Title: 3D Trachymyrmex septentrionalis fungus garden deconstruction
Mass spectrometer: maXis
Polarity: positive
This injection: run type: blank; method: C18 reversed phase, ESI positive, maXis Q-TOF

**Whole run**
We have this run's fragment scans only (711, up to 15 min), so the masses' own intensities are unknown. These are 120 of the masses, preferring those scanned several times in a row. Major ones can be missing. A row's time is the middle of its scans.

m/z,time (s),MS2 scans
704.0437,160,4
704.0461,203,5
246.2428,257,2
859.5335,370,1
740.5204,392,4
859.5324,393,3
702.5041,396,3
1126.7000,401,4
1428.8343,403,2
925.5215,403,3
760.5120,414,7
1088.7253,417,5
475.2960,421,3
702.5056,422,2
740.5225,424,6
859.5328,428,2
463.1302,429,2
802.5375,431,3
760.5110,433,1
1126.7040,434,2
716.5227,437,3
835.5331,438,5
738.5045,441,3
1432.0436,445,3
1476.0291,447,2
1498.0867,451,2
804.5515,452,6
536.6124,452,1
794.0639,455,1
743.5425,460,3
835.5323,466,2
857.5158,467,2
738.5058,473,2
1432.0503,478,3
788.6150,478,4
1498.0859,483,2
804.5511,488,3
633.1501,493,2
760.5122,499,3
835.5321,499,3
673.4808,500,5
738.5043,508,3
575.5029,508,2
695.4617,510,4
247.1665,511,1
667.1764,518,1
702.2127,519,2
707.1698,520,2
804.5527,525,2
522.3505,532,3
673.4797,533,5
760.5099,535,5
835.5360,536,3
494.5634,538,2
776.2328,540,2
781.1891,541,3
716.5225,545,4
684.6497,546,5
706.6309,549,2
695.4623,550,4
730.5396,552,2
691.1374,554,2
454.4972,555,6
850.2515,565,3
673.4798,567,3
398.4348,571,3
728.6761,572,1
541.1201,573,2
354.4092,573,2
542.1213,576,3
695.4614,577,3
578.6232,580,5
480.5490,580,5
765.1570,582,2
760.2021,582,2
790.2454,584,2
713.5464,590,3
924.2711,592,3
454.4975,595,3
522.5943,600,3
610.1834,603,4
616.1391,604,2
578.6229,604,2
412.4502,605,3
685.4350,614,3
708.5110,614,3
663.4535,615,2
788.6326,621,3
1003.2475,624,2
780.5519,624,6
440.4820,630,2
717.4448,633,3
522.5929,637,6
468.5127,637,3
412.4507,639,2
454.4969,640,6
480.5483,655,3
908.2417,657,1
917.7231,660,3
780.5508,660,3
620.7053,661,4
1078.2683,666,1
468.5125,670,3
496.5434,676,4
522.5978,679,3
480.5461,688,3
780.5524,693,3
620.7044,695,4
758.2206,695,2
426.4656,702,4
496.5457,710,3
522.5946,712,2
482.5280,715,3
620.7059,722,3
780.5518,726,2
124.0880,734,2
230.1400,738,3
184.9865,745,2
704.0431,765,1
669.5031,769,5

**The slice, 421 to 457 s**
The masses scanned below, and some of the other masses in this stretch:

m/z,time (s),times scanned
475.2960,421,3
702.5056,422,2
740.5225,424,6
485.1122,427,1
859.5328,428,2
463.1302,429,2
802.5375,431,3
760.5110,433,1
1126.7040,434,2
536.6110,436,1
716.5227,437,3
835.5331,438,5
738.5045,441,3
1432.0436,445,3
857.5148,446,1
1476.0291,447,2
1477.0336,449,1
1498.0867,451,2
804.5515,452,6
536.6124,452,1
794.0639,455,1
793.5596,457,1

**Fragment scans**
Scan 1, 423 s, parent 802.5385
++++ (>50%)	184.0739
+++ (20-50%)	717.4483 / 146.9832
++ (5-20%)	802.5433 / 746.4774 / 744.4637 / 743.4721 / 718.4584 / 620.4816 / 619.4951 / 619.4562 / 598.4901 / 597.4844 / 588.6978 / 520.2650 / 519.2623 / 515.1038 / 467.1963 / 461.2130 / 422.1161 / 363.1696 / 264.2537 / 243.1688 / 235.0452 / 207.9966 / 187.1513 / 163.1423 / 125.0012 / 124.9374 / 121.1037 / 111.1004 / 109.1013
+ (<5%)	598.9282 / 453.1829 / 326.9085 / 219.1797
Precursor loses C3H9N to 743.4721. C46H77NO8P+; most likely C46H76NO8P as [M+H]+. No structure assigned. Estimated probability 0.79. Likely class: Glycerophospholipids.

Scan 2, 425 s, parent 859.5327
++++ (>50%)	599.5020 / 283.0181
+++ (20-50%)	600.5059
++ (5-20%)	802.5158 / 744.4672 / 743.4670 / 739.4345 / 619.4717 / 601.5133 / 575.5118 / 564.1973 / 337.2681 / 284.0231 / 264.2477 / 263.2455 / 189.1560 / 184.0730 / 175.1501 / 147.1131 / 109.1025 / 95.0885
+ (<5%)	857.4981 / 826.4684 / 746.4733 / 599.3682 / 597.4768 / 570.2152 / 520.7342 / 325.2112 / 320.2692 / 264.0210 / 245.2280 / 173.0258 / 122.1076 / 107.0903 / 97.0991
Assigned product ions: 619.4717 C34H68O7P+, 599.5020 C39H67O4+, 283.0181 C15H8O4P+. Tentatively the lipid PI 36:4 (C45H79O13P, [M+H]+). Estimated probability 0.58.

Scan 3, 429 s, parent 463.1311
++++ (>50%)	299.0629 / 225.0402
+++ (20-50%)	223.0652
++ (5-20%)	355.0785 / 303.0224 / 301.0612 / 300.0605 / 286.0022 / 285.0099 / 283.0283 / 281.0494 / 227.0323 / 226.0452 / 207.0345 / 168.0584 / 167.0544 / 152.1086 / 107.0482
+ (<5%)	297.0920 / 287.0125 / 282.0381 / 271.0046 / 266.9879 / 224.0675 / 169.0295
Likely siloxane background ion. Estimated probability 0.92.

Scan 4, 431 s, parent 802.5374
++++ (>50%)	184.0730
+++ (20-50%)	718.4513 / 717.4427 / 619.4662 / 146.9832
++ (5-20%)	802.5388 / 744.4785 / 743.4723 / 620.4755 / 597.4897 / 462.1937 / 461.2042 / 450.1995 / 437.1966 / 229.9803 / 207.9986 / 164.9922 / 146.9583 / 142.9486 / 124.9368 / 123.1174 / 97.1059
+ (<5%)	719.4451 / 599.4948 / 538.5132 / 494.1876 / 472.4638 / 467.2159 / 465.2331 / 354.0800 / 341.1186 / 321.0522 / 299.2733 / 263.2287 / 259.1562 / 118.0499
C46H77NO8P+; most likely C46H76NO8P as [M+H]+. No structure assigned. Estimated probability 0.82. Likely class: Glycerophospholipids.

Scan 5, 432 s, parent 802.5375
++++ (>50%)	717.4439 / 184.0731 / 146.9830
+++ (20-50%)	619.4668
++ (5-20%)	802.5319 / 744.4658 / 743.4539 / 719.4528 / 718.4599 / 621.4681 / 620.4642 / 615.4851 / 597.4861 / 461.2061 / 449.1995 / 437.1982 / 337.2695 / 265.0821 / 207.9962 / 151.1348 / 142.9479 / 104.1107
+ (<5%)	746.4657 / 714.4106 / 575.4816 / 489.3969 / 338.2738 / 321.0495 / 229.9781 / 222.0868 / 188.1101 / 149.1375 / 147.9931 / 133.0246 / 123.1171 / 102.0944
Assigned ions: 744.4658 C42H67NO8P+, 718.4599 C44H65NO5P+, 184.0731 C5H15NO4P+. Best ion formula, uncertain: C46H77NO8P+. Estimated probability 0.75. Likely class: Glycerophospholipids.

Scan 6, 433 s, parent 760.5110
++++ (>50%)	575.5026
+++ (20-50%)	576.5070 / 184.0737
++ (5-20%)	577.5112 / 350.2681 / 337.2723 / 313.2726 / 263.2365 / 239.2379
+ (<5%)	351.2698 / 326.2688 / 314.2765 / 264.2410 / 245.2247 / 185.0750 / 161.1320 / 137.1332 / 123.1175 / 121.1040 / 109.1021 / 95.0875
Lipid: PS 34:2 (C40H74NO10P, [M+H]+). Only the total of carbons and double bonds is known.

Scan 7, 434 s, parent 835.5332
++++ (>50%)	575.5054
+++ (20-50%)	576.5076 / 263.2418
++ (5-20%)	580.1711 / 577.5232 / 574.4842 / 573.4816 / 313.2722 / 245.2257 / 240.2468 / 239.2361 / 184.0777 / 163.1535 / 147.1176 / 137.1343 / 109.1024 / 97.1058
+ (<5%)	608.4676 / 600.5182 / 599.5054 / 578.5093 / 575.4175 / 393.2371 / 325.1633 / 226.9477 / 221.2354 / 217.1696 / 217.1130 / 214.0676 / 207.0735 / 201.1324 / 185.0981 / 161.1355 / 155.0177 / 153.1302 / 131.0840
Fragment formulas: 599.5054 C39H67O4+, 577.5232 C37H69O4+, 575.5054 C37H67O4+, 245.2257 C18H29+, 147.1176 C11H15+, 109.1024 C8H13+. C43H80O13P+; most likely C43H79O13P as [M+H]+. No structure assigned. Estimated probability 0.75. Likely class: Glycerophospholipids.

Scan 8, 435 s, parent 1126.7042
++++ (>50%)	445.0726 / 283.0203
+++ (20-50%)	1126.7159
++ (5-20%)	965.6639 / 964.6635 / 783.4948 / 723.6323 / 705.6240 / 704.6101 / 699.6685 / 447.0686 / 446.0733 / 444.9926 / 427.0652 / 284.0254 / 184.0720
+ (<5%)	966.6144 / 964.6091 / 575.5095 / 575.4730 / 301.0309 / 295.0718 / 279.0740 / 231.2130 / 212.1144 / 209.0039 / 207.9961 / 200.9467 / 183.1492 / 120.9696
Best ion formula, uncertain: C54H106NNaO19P+.

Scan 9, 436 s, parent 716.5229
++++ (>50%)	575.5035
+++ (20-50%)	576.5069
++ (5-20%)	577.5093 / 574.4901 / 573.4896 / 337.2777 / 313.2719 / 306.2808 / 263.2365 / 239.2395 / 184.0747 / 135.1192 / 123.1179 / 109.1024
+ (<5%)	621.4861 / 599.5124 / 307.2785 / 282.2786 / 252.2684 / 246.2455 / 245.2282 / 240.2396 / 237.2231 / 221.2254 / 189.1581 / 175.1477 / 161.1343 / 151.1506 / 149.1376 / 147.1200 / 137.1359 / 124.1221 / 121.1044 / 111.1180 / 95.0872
Ion formula C39H75NO8P+; adduct and structure open. Estimated probability 1.00. Likely class: Glycerophospholipids.

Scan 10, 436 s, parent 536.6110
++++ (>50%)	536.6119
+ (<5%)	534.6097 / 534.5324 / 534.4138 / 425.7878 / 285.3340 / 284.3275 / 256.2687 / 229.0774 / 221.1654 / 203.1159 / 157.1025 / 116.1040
Ion formula C37H78N+; adduct and structure open. This scan alone may not settle the call.

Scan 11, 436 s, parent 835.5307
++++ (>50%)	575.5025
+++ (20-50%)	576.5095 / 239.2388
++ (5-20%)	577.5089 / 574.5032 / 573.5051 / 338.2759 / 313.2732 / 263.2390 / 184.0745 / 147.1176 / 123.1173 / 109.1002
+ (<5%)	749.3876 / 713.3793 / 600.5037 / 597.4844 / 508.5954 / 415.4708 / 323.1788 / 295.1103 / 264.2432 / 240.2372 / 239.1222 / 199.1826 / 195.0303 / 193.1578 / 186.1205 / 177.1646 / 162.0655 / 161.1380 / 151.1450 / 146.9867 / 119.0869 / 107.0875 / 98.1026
Fragment formulas: 575.5025 C37H67O4+, 239.2388 C16H31O+. C43H80O13P+; most likely C43H79O13P as [M+H]+. No structure assigned. Estimated probability 0.75. Likely class: Glycerophospholipids.

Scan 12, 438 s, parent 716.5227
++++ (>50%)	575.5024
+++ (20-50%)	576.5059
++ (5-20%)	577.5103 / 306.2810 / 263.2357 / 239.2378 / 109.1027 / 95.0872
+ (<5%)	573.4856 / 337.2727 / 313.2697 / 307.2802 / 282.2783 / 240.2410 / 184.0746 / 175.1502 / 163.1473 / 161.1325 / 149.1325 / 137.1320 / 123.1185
Level 3: PE 34:2 | C39H74NO8P | [M+H]+.

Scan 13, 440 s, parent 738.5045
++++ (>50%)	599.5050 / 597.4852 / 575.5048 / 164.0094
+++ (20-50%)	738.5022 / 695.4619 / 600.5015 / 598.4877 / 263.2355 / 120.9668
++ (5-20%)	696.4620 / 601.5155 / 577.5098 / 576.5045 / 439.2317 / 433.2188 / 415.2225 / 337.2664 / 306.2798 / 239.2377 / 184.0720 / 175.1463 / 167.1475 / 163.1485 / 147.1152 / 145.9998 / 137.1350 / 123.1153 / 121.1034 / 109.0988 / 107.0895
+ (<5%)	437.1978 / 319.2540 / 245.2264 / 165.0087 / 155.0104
Comes out with scan 12, and the two masses fit one molecule, C39H74NO8P, as [M+H]+ there and [M+Na]+ here. That would make the ion C39H74NNaO8P+.

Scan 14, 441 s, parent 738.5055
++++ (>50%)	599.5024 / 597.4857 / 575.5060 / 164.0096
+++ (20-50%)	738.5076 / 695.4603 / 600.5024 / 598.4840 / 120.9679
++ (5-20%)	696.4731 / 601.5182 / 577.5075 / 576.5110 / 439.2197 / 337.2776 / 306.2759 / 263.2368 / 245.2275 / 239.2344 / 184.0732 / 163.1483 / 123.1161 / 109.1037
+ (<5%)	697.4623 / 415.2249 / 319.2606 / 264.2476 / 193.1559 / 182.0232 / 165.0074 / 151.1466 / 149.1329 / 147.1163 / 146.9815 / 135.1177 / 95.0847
Comes out with scan 12, and the two masses fit one molecule, C39H74NO8P, as [M+H]+ there and [M+Na]+ here. That would make the ion C39H74NNaO8P+.

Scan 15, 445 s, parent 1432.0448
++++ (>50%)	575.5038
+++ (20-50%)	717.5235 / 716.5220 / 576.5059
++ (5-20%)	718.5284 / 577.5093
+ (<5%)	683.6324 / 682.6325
Ion formula C78H149N2O16P2+; adduct and structure open. This ion alone may not settle the call. Much of the strong signal is not assigned to this ion.

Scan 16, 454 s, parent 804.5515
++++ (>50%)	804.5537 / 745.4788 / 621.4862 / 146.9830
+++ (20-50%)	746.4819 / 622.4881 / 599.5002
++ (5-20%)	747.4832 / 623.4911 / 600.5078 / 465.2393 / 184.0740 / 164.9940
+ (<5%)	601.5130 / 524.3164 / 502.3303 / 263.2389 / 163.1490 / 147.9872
Precursor loses C3H9N to 745.4788. Tentatively the lipid PC 36:4 (C44H80NO8P, [M+Na]+). Estimated probability 0.60.

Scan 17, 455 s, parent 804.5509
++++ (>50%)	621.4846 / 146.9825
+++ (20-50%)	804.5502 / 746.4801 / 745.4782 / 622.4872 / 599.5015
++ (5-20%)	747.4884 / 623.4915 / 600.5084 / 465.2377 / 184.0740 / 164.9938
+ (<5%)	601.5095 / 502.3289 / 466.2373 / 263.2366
Precursor loses C3H9N to 745.4782. Tentatively the lipid PC 36:4 (C44H80NO8P, [M+Na]+). Estimated probability 0.60.

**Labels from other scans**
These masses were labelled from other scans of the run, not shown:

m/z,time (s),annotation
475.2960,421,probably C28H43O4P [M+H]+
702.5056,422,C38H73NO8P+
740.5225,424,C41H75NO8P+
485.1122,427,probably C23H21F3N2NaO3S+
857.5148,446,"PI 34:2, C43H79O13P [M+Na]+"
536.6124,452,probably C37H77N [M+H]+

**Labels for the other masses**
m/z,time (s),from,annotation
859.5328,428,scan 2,"tentatively PI 36:4, C45H79O13P [M+H]+"
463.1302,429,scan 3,probably a siloxane background ion
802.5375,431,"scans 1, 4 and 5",probably C46H76NO8P [M+H]+
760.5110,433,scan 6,"PS 34:2, C40H74NO10P [M+H]+"
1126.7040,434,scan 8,tentatively C54H106NNaO19P+
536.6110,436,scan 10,probably C37H78N+
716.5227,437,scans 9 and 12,"PE 34:2, C39H74NO8P [M+H]+"
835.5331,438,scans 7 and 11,probably C43H79O13P [M+H]+
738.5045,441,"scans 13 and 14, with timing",probably [M+Na]+ of the molecule that gives 716.5227 (PE 34:2)
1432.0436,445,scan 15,probably C78H149N2O16P2+ (the spectrum may be mixed)
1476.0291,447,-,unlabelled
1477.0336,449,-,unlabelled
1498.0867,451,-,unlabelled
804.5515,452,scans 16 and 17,"tentatively PC 36:4, C44H80NO8P [M+Na]+"
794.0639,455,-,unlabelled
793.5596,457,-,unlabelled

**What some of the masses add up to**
- At 437 s, 2 masses probably come from one molecule, PE 34:2 (C39H74NO8P): 716.5227 [M+H]+ and 738.5045 [M+Na]+.